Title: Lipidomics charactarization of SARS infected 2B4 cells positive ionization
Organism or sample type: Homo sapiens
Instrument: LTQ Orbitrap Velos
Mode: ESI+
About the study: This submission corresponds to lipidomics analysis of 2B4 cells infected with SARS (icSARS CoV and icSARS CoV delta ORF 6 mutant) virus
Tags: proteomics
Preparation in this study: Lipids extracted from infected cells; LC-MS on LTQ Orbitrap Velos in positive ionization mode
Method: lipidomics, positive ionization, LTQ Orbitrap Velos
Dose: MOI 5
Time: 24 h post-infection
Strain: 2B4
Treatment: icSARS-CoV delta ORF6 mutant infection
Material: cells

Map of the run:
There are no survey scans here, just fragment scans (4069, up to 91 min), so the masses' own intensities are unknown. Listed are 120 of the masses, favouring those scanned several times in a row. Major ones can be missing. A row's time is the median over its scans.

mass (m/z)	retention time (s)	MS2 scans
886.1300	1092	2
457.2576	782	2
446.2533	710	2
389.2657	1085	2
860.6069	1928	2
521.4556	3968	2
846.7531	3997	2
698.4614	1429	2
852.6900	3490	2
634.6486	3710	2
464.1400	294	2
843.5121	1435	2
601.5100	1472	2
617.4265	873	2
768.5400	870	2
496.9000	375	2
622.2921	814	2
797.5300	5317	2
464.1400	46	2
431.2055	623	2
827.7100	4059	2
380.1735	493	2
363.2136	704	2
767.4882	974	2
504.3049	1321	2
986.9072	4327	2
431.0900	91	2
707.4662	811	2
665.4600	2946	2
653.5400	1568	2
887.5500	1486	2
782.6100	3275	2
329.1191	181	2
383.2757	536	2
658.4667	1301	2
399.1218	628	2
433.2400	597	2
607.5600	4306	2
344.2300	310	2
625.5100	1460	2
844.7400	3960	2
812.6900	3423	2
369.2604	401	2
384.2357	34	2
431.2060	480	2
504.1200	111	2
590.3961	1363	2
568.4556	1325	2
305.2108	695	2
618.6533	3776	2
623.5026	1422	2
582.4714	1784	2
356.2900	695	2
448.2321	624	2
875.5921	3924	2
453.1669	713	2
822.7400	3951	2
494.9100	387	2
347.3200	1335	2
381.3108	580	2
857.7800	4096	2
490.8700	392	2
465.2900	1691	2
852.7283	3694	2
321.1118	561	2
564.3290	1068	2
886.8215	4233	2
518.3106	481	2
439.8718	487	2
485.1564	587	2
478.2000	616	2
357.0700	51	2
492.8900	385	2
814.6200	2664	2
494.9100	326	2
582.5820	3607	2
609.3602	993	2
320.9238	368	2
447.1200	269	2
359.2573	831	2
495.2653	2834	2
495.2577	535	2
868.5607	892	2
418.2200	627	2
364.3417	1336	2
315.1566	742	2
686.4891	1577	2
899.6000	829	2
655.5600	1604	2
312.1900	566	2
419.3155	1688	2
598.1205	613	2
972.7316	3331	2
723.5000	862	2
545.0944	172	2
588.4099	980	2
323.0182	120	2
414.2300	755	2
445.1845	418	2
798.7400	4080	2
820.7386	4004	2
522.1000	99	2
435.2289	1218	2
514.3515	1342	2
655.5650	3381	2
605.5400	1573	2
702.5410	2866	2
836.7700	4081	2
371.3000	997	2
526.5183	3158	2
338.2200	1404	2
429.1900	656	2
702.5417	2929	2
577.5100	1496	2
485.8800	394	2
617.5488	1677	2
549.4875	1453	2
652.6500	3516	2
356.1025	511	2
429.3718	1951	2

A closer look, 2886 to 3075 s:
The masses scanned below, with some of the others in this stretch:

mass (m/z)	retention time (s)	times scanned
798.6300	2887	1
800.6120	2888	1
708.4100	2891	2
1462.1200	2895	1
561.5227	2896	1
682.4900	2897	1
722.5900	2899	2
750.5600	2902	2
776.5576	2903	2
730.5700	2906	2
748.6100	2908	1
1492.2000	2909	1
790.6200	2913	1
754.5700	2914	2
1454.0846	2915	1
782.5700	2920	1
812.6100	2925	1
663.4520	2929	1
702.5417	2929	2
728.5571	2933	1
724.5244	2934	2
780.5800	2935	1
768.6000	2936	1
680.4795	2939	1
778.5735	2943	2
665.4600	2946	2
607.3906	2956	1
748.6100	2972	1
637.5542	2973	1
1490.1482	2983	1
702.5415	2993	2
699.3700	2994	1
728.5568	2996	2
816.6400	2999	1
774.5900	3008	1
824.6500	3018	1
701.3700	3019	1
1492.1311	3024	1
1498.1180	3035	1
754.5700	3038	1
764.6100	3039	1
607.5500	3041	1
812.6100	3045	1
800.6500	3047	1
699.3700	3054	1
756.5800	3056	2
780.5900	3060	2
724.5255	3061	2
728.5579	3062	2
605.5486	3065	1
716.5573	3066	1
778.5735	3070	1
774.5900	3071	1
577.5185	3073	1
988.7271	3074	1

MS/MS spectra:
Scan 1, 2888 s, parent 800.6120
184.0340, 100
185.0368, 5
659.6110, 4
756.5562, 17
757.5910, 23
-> Best ion formula, uncertain: C45H87NO8P+. A better scan would help confirm this.

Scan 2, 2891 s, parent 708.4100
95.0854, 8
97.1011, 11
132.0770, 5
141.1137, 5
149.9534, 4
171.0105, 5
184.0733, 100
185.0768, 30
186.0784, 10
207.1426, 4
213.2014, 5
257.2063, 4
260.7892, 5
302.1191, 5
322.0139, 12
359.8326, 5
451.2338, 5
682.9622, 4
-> By mass alone: 97.1011 C7H13+, 95.0854 C7H11+. No confident formula. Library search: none.

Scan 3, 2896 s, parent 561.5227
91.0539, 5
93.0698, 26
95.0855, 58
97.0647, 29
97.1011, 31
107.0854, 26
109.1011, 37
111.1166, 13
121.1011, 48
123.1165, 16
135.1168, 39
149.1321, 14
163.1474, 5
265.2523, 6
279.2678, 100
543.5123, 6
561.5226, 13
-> Best ion formula, uncertain: C37H69O3+.
Peaks: m/z 91.0539 C7H7+ | m/z 93.0698 C7H9+ | m/z 95.0855 C7H11+ | m/z 97.0647 C6H9O+ | m/z 97.1011 C7H13+ | m/z 107.0854 C8H11+ | m/z 109.1011 C8H13+ | m/z 111.1166 C8H15+ | m/z 121.1011 C9H13+ | m/z 123.1165 C9H15+ | m/z 135.1168 C10H15+ | m/z 149.1321 C11H17+ | m/z 163.1474 C12H19+ | m/z 265.2523 C18H33O+ | m/z 279.2678 C19H35O+ | m/z 543.5123 C37H67O2+ (loss of H2O) | m/z 561.5226 C37H69O3+ precursor

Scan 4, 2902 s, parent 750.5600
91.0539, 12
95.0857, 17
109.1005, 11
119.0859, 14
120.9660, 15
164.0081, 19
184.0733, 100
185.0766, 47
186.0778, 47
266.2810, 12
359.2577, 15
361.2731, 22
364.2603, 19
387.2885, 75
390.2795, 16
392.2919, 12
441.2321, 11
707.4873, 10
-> By mass alone: 119.0859 C9H11+, 109.1005 C8H13+, 95.0857 C7H11+, 91.0539 C7H7+. No confident formula. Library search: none.

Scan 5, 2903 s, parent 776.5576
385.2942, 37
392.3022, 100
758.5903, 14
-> Best ion formula, uncertain: C45H79NO7P+.

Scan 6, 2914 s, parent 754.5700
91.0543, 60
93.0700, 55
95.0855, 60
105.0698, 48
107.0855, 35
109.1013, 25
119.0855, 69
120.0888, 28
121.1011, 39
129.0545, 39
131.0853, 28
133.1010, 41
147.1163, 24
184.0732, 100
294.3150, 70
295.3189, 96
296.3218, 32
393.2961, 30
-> Best ion formula, uncertain: C43H81NO7P+. A better scan would help confirm this.
Peaks: m/z 91.0543 C7H7+ | m/z 93.0700 C7H9+ | m/z 95.0855 C7H11+ | m/z 105.0698 C8H9+ | m/z 107.0855 C8H11+ | m/z 109.1013 C8H13+ | m/z 119.0855 C9H11+ | m/z 121.1011 C9H13+ | m/z 129.0545 C6H9O3+ | m/z 131.0853 C10H11+ | m/z 133.1010 C10H13+ | m/z 147.1163 C11H15+ | m/z 184.0732 C5H15NO4P+ | m/z 294.3150 C20H40N+

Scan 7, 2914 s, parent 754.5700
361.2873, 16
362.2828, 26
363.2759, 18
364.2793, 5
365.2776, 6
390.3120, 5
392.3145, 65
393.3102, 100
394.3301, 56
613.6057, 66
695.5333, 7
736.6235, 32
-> Best ion formula, uncertain: C43H81NO7P+. A better scan would help confirm this.

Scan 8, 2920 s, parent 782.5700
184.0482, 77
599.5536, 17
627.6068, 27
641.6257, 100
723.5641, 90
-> Best ion formula, uncertain: C44H81NO8P+. A better scan would help confirm this.

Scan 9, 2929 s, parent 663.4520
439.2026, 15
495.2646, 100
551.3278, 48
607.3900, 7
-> [M+H]+ of C42H63O4P; probably Tris(2,4-di-tert-butylphenyl)phosphate, CC(C)(C)c1ccc(OP(=O)(Oc2ccc(C(C)(C)C)cc2C(C)(C)C)Oc2ccc(C(C)(C)C)cc2C(C)(C)C)c(C(C)(C)C)c1 or a near isomer.
Peaks: m/z 439.2026 C26H32O4P+ | m/z 495.2646 C30H40O4P+ (loss of C12H24) | m/z 551.3278 C34H48O4P+ (loss of C8H16) | m/z 607.3900 C38H56O4P+ (loss of C4H8)
Chance of each structure for C42H63O4P [M+H]+: Tris(2,4-di-tert-butylphenyl)phosphate, CC(C)(C)c1ccc(OP(=O)(Oc2ccc(C(C)(C)C)cc2C(C)(C)C)Oc2ccc(C(C)(C)C)cc2C(C)(C)C)c(C(C)(C)C)c1 0.40 | tris(3,5-ditert-butylphenyl) phosphate, CC(C)(C)c1cc(OP(=O)(Oc2cc(C(C)(C)C)cc(C(C)(C)C)c2)Oc2cc(C(C)(C)C)cc(C(C)(C)C)c2)cc(C(C)(C)C)c1 0.04 | not listed 0.56

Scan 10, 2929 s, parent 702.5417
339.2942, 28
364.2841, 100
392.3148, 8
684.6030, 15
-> Best ion formula, uncertain: C39H77NO7P+. Likely class: Glycerophospholipids. A better scan would help confirm this.
Peaks: m/z 364.2841 C22H38NO3+ | m/z 392.3148 C24H42NO3+

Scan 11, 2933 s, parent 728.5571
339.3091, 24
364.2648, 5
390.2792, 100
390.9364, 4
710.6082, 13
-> Likely the lipid PE 36:1 (C41H80NO8P, [M+H-H2O]+).
Peaks: m/z 390.2792 C27H36NO+

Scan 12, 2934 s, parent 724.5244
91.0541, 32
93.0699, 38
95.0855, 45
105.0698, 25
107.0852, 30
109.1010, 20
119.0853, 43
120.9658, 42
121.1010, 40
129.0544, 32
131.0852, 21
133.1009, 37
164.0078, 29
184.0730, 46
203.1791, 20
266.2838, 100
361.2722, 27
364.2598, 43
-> Likely the lipid PE O-34:2 (C39H76NO7P, [M+Na]+). This ion alone may not settle the call.
Peaks: m/z 91.0541 C7H7+ | m/z 93.0699 C7H9+ | m/z 95.0855 C7H11+ | m/z 105.0698 C8H9+ | m/z 107.0852 C8H11+ | m/z 109.1010 C8H13+ | m/z 119.0853 C9H11+ | m/z 121.1010 C9H13+ | m/z 129.0544 C6H9O3+ | m/z 131.0852 C10H11+ | m/z 133.1009 C10H13+ | m/z 164.0078 C2H8NNaO4P+ | m/z 203.1791 C15H23+ | m/z 266.2838 C18H36N+

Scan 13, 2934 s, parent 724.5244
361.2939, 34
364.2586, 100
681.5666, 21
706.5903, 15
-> Likely the lipid PE O-34:2 (C39H76NO7P, [M+Na]+). This ion alone may not settle the call.

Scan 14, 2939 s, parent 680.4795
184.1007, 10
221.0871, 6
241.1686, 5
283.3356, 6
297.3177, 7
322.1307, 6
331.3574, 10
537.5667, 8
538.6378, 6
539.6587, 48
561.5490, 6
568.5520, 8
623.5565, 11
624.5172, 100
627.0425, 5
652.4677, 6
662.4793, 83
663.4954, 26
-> Best ion formula, uncertain: C42H67NO4P+. This ion alone may not settle the call. Much of the strong signal is not assigned to this ion.

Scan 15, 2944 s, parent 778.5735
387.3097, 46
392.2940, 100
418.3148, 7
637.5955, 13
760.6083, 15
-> Best ion formula, uncertain: C45H81NO7P+.
Peaks: m/z 392.2940 C27H38NO+

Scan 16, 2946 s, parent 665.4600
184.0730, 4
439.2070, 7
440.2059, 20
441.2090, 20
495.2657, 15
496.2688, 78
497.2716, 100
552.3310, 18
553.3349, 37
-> Best ion formula, uncertain: C42H64O4P+. What was isolated is the M+2 isotope of that ion.

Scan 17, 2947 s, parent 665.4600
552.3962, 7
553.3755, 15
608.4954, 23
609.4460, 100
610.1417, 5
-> Best ion formula, uncertain: C42H64O4P+. What was isolated is the M+2 isotope of that ion.

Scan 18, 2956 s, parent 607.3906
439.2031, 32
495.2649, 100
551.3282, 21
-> C38H56O4P+; most likely C38H55O4P as [M+H]+. No structure assigned. Likely class: Organic phosphoric acids and derivatives.
Peaks: m/z 439.2031 C26H32O4P+ (loss of C12H24) | m/z 495.2649 C30H40O4P+ (loss of C8H16) | m/z 551.3282 C34H48O4P+ (loss of C4H8)
Chance of each structure for C38H55O4P [M+H]+: CC(C)(C)c1ccc(OP(=O)(Oc2ccc(C(C)(C)C)cc2C(C)(C)C)Oc2ccc(C(C)(C)C)cc2C(C)(C)C)cc1 (in silico) 0.16 | (2-tert-butylphenyl) bis(2,4-ditert-butylphenyl) phosphate, CC(C)(C)c1ccc(OP(=O)(Oc2ccccc2C(C)(C)C)Oc2ccc(C(C)(C)C)cc2C(C)(C)C)c(C(C)(C)C)c1 0.04 | not listed 0.80

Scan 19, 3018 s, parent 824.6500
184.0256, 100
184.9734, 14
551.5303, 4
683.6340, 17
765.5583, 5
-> Best ion formula, uncertain: C48H91NO7P+. A better scan would help confirm this.

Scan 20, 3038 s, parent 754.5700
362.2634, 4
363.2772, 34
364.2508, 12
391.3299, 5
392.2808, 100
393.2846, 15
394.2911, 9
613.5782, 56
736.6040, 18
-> Best ion formula, uncertain: C43H81NO7P+. A better scan would help confirm this.
Peaks: m/z 363.2772 C22H37NO3+• | m/z 392.2808 C23H38NO4+

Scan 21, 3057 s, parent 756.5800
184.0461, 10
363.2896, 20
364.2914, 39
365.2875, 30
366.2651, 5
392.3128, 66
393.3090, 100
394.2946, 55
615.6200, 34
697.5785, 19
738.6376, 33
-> Best ion formula, uncertain: C43H81NO7P+. What was isolated is the M+2 isotope of that ion.

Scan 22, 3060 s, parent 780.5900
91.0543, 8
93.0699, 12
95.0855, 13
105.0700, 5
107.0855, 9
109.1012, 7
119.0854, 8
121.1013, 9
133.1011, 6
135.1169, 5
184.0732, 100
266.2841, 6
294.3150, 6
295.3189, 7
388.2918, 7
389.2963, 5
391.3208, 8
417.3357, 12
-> C45H83NO7P+; most likely C45H82NO7P as [M+H]+. No structure assigned.
Peaks: m/z 91.0543 C7H7+ | m/z 93.0699 C7H9+ | m/z 95.0855 C7H11+ | m/z 105.0700 C8H9+ | m/z 107.0855 C8H11+ | m/z 109.1012 C8H13+ | m/z 119.0854 C9H11+ | m/z 121.1013 C9H13+ | m/z 133.1011 C10H13+ | m/z 135.1169 C10H15+ | m/z 184.0732 C5H15NO4P+ | m/z 266.2841 C18H36N+ | m/z 294.3150 C20H40N+ | m/z 391.3208 C25H43O3+ | m/z 417.3357 C27H45O3+

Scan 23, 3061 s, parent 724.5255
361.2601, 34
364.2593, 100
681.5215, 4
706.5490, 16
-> Best ion formula, uncertain: C41H75NO7P+.
Peaks: m/z 361.2601 C22H35NO3+• | m/z 364.2593 C22H36O4+• | m/z 681.5215 C40H74O6P+ (loss of HNCO)

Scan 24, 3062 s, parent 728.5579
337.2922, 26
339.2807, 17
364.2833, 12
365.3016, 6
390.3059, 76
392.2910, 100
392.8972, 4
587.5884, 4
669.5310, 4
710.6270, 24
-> Best ion formula, uncertain: C41H79NO7P+.
Peaks: m/z 364.2833 C22H38NO3+ | m/z 392.2910 C20H43NO4P+

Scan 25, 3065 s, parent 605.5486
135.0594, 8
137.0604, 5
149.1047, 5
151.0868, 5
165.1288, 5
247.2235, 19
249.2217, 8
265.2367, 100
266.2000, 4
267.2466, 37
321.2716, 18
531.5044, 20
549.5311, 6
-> Best ion formula, uncertain: C39H73O4+. A better scan would help confirm this. Much of the strong signal is not assigned to this ion.

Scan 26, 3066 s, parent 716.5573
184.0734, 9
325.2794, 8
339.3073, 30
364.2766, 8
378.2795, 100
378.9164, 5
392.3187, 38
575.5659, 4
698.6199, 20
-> Best ion formula, uncertain: C40H79NO7P+.
Peaks: m/z 184.0734 C5H15NO4P+ | m/z 378.2795 C26H36NO+

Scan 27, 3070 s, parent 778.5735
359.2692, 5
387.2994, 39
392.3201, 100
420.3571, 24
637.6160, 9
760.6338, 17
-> Best ion formula, uncertain: C45H81NO7P+. A better scan would help confirm this.

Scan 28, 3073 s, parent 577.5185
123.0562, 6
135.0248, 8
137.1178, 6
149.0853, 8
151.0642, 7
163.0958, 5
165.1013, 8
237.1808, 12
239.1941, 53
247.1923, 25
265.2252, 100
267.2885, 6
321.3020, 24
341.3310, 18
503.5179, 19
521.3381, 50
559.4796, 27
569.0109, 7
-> Best ion formula, uncertain: C37H69O4+. A better scan would help confirm this. Much of the strong signal is not assigned to this ion.

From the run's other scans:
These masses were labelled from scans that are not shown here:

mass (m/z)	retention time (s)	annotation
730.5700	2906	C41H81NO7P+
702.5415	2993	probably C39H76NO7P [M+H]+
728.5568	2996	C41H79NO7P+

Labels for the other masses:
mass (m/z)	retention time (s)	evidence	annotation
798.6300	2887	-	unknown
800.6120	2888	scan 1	tentatively C45H87NO8P+
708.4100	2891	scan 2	unknown
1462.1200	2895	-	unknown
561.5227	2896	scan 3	tentatively C37H69O3+
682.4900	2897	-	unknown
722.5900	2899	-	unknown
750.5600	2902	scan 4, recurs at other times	unknown (perhaps background, or a peak's tail)
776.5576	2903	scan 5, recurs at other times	tentatively C45H79NO7P+ (perhaps background, or a peak's tail)
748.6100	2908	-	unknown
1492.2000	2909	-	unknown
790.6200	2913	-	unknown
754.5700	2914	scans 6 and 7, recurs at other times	tentatively C43H81NO7P+ (perhaps background, or a peak's tail)
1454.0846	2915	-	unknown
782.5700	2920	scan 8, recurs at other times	tentatively C44H81NO8P+ (perhaps background, or a peak's tail)
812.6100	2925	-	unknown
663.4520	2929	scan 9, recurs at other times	likely Tris(2,4-di-tert-butylphenyl)phosphate or an isomer, C42H63O4P [M+H]+, usually a lab contaminant (perhaps background, or a peak's tail)
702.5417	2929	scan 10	tentatively C39H77NO7P+
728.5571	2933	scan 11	likely PE 36:1, C41H80NO8P [M+H-H2O]+
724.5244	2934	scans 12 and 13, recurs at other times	likely PE O-34:2, C39H76NO7P [M+Na]+ (perhaps background, or a peak's tail)
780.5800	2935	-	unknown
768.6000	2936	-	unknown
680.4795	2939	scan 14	tentatively C42H67NO4P+ (the spectrum may be mixed)
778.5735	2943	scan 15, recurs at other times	tentatively C45H81NO7P+ (perhaps background, or a peak's tail)
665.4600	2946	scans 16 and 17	perhaps an isotope peak of C42H64O4P+
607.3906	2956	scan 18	probably C38H55O4P [M+H]+
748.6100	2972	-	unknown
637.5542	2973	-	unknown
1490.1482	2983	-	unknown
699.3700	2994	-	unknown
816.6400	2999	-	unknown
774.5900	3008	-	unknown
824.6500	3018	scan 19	tentatively C48H91NO7P+
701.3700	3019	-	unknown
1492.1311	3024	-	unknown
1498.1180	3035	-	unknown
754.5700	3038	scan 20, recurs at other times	tentatively C43H81NO7P+ (perhaps background, or a peak's tail)
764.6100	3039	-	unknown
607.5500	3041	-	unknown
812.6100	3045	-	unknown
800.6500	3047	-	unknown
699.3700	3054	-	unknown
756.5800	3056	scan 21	perhaps an isotope peak of C43H81NO7P+
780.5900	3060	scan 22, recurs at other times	probably C45H82NO7P [M+H]+ (perhaps background, or a peak's tail)
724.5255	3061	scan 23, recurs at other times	tentatively C41H75NO7P+ (perhaps background, or a peak's tail)
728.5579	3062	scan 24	tentatively C41H79NO7P+
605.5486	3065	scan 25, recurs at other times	tentatively C39H73O4+ (the spectrum may be mixed) (perhaps background, or a peak's tail)
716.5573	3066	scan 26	tentatively C40H79NO7P+
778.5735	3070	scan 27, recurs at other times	tentatively C45H81NO7P+ (perhaps background, or a peak's tail)
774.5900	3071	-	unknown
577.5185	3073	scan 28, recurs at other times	tentatively C37H69O4+ (the spectrum may be mixed) (perhaps background, or a peak's tail)
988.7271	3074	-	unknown